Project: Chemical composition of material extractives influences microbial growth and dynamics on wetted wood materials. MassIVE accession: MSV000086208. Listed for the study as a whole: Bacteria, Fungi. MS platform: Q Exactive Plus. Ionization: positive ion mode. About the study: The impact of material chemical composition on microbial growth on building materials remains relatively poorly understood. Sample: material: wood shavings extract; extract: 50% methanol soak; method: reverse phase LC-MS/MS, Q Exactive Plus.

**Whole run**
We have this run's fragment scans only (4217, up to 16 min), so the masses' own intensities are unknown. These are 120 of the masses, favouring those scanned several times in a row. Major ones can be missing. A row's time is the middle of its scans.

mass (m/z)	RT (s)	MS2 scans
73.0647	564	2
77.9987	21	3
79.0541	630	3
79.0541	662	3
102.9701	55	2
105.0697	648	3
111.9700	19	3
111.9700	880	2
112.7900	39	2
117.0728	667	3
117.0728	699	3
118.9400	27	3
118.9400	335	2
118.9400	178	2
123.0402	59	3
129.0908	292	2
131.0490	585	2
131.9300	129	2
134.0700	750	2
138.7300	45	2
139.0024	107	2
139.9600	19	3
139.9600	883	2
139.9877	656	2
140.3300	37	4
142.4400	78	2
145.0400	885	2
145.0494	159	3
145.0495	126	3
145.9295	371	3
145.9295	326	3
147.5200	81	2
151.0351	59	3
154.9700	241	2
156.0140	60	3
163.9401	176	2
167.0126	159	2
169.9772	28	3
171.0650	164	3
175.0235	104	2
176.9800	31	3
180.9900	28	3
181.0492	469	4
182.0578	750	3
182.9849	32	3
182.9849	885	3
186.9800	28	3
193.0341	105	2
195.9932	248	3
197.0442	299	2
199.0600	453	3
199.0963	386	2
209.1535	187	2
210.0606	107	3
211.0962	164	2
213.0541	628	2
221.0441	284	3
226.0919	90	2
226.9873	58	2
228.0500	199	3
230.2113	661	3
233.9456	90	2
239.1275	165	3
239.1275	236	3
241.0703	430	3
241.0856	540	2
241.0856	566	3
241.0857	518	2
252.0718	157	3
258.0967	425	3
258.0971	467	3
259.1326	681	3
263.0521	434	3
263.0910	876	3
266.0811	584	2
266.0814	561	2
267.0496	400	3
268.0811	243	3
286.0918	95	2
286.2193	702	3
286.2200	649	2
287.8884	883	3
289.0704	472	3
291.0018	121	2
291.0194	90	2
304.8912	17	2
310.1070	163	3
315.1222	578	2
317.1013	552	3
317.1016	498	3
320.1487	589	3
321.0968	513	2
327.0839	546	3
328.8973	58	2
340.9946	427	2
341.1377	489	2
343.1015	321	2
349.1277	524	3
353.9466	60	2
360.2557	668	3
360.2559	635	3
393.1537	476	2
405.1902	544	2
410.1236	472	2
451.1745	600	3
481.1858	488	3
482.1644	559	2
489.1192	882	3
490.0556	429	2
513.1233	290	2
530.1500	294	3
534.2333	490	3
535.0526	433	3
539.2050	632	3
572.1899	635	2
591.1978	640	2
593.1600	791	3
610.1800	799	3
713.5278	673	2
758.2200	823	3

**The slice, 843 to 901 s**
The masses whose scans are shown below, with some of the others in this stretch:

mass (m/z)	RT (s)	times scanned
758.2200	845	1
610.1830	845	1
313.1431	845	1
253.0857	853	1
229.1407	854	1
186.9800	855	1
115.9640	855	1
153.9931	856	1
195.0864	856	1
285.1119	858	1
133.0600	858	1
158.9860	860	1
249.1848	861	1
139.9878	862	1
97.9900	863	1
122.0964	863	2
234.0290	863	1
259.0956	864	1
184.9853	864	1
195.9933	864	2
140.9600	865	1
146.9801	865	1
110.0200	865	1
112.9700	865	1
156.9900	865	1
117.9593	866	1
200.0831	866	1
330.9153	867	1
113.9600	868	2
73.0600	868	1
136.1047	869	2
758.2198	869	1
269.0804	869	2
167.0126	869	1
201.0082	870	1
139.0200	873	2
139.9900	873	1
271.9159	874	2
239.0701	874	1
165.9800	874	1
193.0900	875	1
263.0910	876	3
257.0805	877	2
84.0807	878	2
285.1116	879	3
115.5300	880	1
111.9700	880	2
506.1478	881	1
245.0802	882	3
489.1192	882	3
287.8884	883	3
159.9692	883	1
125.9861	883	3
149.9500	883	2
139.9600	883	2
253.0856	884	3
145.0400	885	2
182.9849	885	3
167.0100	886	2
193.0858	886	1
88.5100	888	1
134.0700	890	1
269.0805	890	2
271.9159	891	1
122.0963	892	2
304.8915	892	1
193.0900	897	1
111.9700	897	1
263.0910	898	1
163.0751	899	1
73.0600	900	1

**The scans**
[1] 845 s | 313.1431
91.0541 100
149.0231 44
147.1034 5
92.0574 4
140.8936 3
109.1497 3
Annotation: [M+H]+ of C19H20O4: Benzyl butyl phthalate, CCCCOC(=O)c1ccccc1C(=O)OCc1ccccc1, or an isomer much like it. Confidence 0.94. Likely class: Benzene and substituted derivatives.
Assigned peaks:
91.0541: C7H7+
149.0231: C8H5O3+

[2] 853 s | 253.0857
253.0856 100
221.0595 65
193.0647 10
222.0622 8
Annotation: Ion formula C16H13O3+; adduct and structure open. Confidence 0.99.
Assigned peaks:
193.0647: C14H9O+ (C2H4O2 lost)
221.0595: C15H9O2+ (CH4O lost)
253.0856: C16H13O3+ precursor

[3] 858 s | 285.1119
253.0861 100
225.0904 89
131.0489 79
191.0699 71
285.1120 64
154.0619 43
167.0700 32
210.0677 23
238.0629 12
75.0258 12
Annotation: Ion formula C17H17O4+; adduct and structure open. Confidence 1.00.
Assigned peaks:
131.0489: C9H7O+
167.0700: C9H11O3+
191.0699: C11H11O3+ (C6H6O lost)
225.0904: C15H13O2+ (C2H4O2 lost)
253.0861: C16H13O3+ (CH4O lost)
285.1120: C17H17O4+ precursor

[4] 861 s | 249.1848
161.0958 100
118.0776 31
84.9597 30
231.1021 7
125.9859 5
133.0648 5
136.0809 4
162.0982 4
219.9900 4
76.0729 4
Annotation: Ion formula C16H25O2+; adduct and structure open. Possibly formed in the source. Confidence 0.95.
Assigned peaks:
133.0648: C9H9O+
161.0958: C11H13O+ (C5H12O lost)

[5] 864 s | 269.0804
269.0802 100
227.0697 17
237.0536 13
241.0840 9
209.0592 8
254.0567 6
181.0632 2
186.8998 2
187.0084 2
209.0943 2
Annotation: Ion formula C16H13O4+; adduct and structure open. Confidence 1.00.
Assigned peaks:
181.0632: C13H9O+ (C3H4O3 lost)
209.0592: C14H9O2+ (C2H4O2 lost)
227.0697: C14H11O3+ (C2H2O lost)
237.0536: C15H9O3+ (CH4O lost)
241.0840: C15H13O3+ (CO lost)
269.0802: C16H13O4+ precursor

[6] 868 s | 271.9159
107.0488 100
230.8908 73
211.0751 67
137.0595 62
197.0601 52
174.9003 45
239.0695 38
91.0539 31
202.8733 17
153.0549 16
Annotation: Reads as inorganic or metal-containing ion. This scan alone may not settle the call. Confidence 0.72.

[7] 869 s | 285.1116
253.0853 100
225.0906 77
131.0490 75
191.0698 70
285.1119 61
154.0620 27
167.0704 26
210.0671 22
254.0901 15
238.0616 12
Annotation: Ion formula C17H17O4+; adduct and structure open. Confidence 1.00.
Assigned peaks:
131.0490: C9H7O+
167.0704: C9H11O3+
191.0698: C11H11O3+ (C6H6O lost)
225.0906: C15H13O2+ (C2H4O2 lost)
253.0853: C16H13O3+ (CH4O lost)
285.1119: C17H17O4+ precursor

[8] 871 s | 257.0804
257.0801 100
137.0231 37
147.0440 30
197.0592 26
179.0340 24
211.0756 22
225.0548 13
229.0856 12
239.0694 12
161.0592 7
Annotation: Ion formula C15H13O4+; adduct and structure open. Confidence 1.00. Likely class: Linear 1,3-diarylpropanoids.
Assigned peaks:
137.0231: C7H5O3+
147.0440: C9H7O2+
161.0592: C10H9O2+ (C5H4O2 lost)
179.0340: C9H7O4+ (C6H6 lost)
197.0592: C13H9O2+ (C2H4O2 lost)
211.0756: C14H11O2+ (CH2O2 lost)
225.0548: C14H9O3+ (CH4O lost)
229.0856: C14H13O3+ (CO lost)
239.0694: C15H11O3+ (H2O lost)
257.0801: C15H13O4+ precursor

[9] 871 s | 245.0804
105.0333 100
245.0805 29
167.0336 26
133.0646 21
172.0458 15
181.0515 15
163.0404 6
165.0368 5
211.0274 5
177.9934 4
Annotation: Ion formula C14H13O4+; adduct and structure open. Confidence 1.00.
Assigned peaks:
105.0333: C7H5O+
133.0646: C9H9O+
163.0404: C9H7O3+ (C5H6O lost)
167.0336: C8H7O4+ (C6H6 lost)
181.0515: C9H9O4+ (C5H4 lost)
245.0805: C14H13O4+ precursor

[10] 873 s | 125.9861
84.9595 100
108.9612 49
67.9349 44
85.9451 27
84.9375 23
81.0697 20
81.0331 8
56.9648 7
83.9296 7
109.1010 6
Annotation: Reads as inorganic or metal-containing ion. This scan alone may not settle the call. Confidence 0.64.

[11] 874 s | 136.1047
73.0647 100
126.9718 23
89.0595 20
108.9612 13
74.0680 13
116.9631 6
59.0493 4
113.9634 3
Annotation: Tentatively 2-(2-Ethoxyethoxy)ethanol, CCOCCOCCO (C6H14O3, [M+H]+). What was isolated is the M+1 isotope of that ion. Confidence 0.62.

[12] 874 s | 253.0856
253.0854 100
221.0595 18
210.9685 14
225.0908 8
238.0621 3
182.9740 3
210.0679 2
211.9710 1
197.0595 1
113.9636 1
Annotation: Ion formula C16H13O3+; adduct and structure open. Confidence 0.99.
Assigned peaks:
197.0595: C13H9O2+ (C3H4O lost)
221.0595: C15H9O2+ (CH4O lost)
225.0908: C15H13O2+ (CO lost)
253.0854: C16H13O3+ precursor

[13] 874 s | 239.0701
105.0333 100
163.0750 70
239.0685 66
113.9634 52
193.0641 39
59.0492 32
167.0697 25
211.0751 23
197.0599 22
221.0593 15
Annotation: Likely formula C15H10O3 ([M+H]+, ion C15H11O3+). Confidence 0.88.
Possible structures for C15H10O3 [M+H]+ (probability):
2-(Hydroxymethyl)anthraquinone, O=C1c2ccccc2C(=O)c2cc(CO)ccc21 (41%)
something else (59%)
Assigned peaks:
105.0333: C7H5O+
193.0641: C14H9O+ (CH2O2 lost)
197.0599: C13H9O2+ (C2H2O lost)
211.0751: C14H11O2+ (CO lost)
221.0593: C15H9O2+ (H2O lost)
239.0685: C15H11O3+ precursor

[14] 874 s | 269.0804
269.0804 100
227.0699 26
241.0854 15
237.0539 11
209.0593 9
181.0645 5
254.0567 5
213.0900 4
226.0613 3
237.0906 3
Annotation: Ion formula C16H13O4+; adduct and structure open. Confidence 1.00.
Assigned peaks:
181.0645: C13H9O+ (C3H4O3 lost)
209.0593: C14H9O2+ (C2H4O2 lost)
213.0900: C14H13O2+ (C2O2 lost)
227.0699: C14H11O3+ (C2H2O lost)
237.0539: C15H9O3+ (CH4O lost)
241.0854: C15H13O3+ (CO lost)
269.0804: C16H13O4+ precursor

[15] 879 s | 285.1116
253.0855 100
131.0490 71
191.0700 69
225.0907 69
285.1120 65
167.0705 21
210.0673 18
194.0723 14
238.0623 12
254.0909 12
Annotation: Ion formula C17H17O4+; adduct and structure open. Confidence 1.00.
Assigned peaks:
131.0490: C9H7O+
167.0705: C9H11O3+
191.0700: C11H11O3+ (C6H6O lost)
225.0907: C15H13O2+ (C2H4O2 lost)
253.0855: C16H13O3+ (CH4O lost)
285.1120: C17H17O4+ precursor

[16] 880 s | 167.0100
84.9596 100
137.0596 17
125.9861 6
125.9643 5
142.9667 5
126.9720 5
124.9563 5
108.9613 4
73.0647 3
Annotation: Reads as inorganic or metal-containing ion. Confidence 0.80.

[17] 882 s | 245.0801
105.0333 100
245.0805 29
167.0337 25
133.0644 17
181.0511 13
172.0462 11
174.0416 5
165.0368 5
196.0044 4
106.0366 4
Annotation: Ion formula C14H13O4+; adduct and structure open. Confidence 1.00.
Assigned peaks:
105.0333: C7H5O+
133.0644: C9H9O+
167.0337: C8H7O4+ (C6H6 lost)
181.0511: C9H9O4+ (C5H4 lost)
245.0805: C14H13O4+ precursor

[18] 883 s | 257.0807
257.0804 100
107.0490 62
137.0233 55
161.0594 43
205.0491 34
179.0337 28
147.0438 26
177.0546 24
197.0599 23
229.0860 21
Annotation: Ion formula C15H13O4+; adduct and structure open. Confidence 0.99.
Assigned peaks:
107.0490: C7H7O+
137.0233: C7H5O3+
147.0438: C9H7O2+
161.0594: C10H9O2+ (C5H4O2 lost)
177.0546: C10H9O3+ (C5H4O lost)
179.0337: C9H7O4+ (C6H6 lost)
197.0599: C13H9O2+ (C2H4O2 lost)
205.0491: C11H9O4+ (C4H4 lost)
229.0860: C14H13O3+ (CO lost)
257.0804: C15H13O4+ precursor

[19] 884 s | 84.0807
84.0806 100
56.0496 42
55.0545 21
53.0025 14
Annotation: Tentative composition C5H10N+. Confidence 0.88.
Possible structures for C5H9N [M+H]+ (probability):
2-methyl-1-azabicyclo[1.1.1]pentane, CC1C2CN1C2 (9%)
1,2,3,6-Tetrahydropyridine, C1=CCNCC1 (7%)
2-Methylbutyronitrile, CCC(C)C#N (5%)
something else (79%)
Assigned peaks:
55.0545: C4H7+ (CH3N lost)
56.0496: C3H6N+ (C2H4 lost)
84.0806: C5H10N+ precursor

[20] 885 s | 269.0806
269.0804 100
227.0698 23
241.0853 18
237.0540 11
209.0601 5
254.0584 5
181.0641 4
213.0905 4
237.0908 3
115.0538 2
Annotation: Ion formula C16H13O4+; adduct and structure open. Confidence 1.00.
Assigned peaks:
115.0538: C9H7+
181.0641: C13H9O+ (C3H4O3 lost)
209.0601: C14H9O2+ (C2H4O2 lost)
213.0905: C14H13O2+ (C2O2 lost)
227.0698: C14H11O3+ (C2H2O lost)
237.0540: C15H9O3+ (CH4O lost)
241.0853: C15H13O3+ (CO lost)
269.0804: C16H13O4+ precursor

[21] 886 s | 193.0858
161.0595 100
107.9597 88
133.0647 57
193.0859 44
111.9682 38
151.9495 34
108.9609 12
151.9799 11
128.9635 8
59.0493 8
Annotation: Tentative composition C11H13O3+. This scan alone may not settle the call.

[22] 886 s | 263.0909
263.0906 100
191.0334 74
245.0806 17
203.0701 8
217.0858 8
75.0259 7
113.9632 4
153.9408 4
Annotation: Likely formula C14H14O5 ([M+H]+, ion C14H15O5+). Confidence 0.98.
Possible structures for C14H14O5 [M+H]+ (probability):
Khellactone, CC1(C)Oc2ccc3ccc(=O)oc3c2C(O)C1O (26%)
Rutaretin, CC(C)(O)C1Cc2cc3ccc(=O)oc3c(O)c2O1 (11%)
CC1(C)Oc2ccc3c(=O)ccoc3c2C(O)C1O (9%)
Smyrindiol, CC(C)(O)C1Oc2cc3oc(=O)ccc3cc2C1O (5%)
CC1(C)Oc2cc3oc(=O)ccc3cc2C(O)C1O (3%)
something else (46%)
Assigned peaks:
191.0334: C10H7O4+ (C4H8O lost)
203.0701: C12H11O3+ (C2H4O2 lost)
217.0858: C13H13O3+ (CH2O2 lost)
245.0806: C14H13O4+ (H2O lost)
263.0906: C14H15O5+ precursor

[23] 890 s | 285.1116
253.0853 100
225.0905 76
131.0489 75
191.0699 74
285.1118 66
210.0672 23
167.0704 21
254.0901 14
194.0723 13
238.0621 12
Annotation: Ion formula C17H17O4+; adduct and structure open. Confidence 1.00.
Assigned peaks:
131.0489: C9H7O+
167.0704: C9H11O3+
191.0699: C11H11O3+ (C6H6O lost)
225.0905: C15H13O2+ (C2H4O2 lost)
253.0853: C16H13O3+ (CH4O lost)
285.1118: C17H17O4+ precursor

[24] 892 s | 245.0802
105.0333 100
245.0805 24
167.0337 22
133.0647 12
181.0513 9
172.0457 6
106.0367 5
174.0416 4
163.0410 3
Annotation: Ion formula C14H13O4+; adduct and structure open. Confidence 1.00.
Assigned peaks:
105.0333: C7H5O+
133.0647: C9H9O+
167.0337: C8H7O4+ (C6H6 lost)
181.0513: C9H9O4+ (C5H4 lost)
245.0805: C14H13O4+ precursor

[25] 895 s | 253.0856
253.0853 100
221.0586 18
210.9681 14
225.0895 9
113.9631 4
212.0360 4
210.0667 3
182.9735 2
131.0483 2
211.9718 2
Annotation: Ion formula C16H13O3+; adduct and structure open. Confidence 0.99.
Assigned peaks:
131.0483: C9H7O+
221.0586: C15H9O2+ (CH4O lost)
225.0895: C15H13O2+ (CO lost)
253.0853: C16H13O3+ precursor

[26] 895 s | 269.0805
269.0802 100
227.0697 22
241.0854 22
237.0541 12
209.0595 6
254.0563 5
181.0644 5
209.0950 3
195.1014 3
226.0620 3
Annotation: Ion formula C16H13O4+; adduct and structure open. Confidence 1.00.
Assigned peaks:
181.0644: C13H9O+ (C3H4O3 lost)
209.0595: C14H9O2+ (C2H4O2 lost)
227.0697: C14H11O3+ (C2H2O lost)
237.0541: C15H9O3+ (CH4O lost)
241.0854: C15H13O3+ (CO lost)
269.0802: C16H13O4+ precursor

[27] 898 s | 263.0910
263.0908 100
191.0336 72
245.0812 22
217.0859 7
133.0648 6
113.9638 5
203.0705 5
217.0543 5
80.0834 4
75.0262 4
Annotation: Likely formula C14H14O5 ([M+H]+, ion C14H15O5+). Confidence 0.97.
Possible structures for C14H14O5 [M+H]+ (probability):
Khellactone, CC1(C)Oc2ccc3ccc(=O)oc3c2C(O)C1O (26%)
Rutaretin, CC(C)(O)C1Cc2cc3ccc(=O)oc3c(O)c2O1 (11%)
CC1(C)Oc2ccc3c(=O)ccoc3c2C(O)C1O (9%)
Smyrindiol, CC(C)(O)C1Oc2cc3oc(=O)ccc3cc2C1O (5%)
CC1(C)Oc2cc3oc(=O)ccc3cc2C(O)C1O (3%)
something else (46%)
Assigned peaks:
133.0648: C9H9O+
191.0336: C10H7O4+ (C4H8O lost)
203.0705: C12H11O3+ (C2H4O2 lost)
217.0859: C13H13O3+ (CH2O2 lost)
245.0812: C14H13O4+ (H2O lost)
263.0908: C14H15O5+ precursor

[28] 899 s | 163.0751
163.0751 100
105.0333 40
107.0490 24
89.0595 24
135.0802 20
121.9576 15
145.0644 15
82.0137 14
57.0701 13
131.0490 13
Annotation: Ion formula C10H11O2+; adduct and structure open. Confidence 0.99.
Assigned peaks:
105.0333: C7H5O+ (C3H6O lost)
107.0490: C7H7O+ (C3H4O lost)
131.0490: C9H7O+ (CH4O lost)
135.0802: C9H11O+ (CO lost)
145.0644: C10H9O+ (H2O lost)
163.0751: C10H11O2+ precursor

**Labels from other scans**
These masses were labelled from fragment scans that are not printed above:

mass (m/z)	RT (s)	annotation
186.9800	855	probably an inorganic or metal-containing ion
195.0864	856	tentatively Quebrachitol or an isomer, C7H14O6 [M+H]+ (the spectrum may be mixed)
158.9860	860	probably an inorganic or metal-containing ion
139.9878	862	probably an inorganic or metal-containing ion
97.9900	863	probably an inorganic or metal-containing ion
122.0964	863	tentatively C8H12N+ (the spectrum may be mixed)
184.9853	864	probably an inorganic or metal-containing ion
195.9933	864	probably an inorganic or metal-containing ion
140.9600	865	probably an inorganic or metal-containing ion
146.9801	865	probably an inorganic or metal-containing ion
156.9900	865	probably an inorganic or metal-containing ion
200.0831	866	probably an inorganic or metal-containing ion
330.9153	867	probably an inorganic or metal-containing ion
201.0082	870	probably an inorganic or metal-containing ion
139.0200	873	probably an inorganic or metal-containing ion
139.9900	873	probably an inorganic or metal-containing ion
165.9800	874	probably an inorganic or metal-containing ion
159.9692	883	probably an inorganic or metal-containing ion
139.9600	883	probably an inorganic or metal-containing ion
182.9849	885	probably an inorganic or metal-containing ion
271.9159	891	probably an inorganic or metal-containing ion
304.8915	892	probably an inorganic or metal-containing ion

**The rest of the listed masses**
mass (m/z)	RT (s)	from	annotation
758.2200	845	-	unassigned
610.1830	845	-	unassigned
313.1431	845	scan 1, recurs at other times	Benzyl butyl phthalate or an isomer, C19H20O4 [M+H]+, usually a lab contaminant (perhaps background, or a peak's tail)
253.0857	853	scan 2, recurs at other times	C16H13O3+ (perhaps background, or a peak's tail)
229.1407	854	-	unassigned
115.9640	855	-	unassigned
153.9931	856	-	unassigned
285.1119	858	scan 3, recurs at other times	C17H17O4+ (perhaps background, or a peak's tail)
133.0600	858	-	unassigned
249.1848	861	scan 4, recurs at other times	C16H25O2+ (perhaps background, or a peak's tail)
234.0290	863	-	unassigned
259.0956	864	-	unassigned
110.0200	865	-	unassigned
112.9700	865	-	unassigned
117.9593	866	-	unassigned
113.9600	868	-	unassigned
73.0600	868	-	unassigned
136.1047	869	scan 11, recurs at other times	perhaps an isotope peak of C6H15O3+ (perhaps background, or a peak's tail)
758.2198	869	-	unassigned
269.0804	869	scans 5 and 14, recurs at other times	C16H13O4+ (perhaps background, or a peak's tail)
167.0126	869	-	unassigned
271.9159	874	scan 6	probably an inorganic or metal-containing ion
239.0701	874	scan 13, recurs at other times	probably C15H10O3 [M+H]+ (perhaps background, or a peak's tail)
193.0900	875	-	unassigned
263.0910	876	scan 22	probably C14H14O5 [M+H]+
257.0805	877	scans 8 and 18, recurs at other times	C15H13O4+ (perhaps background, or a peak's tail)
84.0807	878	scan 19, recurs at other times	tentatively C5H10N+ (perhaps background, or a peak's tail)
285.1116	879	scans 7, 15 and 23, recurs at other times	C17H17O4+ (perhaps background, or a peak's tail)
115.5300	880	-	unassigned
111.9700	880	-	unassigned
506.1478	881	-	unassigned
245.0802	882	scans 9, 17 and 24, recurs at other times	C14H13O4+ (perhaps background, or a peak's tail)
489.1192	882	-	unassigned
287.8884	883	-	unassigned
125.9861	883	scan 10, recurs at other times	probably an inorganic or metal-containing ion (perhaps background, or a peak's tail)
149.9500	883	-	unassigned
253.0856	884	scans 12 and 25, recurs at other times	C16H13O3+ (perhaps background, or a peak's tail)
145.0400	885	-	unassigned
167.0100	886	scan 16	probably an inorganic or metal-containing ion
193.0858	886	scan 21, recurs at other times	tentatively C11H13O3+ (perhaps background, or a peak's tail)
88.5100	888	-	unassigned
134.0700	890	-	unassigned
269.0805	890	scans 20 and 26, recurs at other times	C16H13O4+ (perhaps background, or a peak's tail)
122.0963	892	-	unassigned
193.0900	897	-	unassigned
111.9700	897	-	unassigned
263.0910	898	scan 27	probably C14H14O5 [M+H]+
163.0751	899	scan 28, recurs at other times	C10H11O2+ (perhaps background, or a peak's tail)
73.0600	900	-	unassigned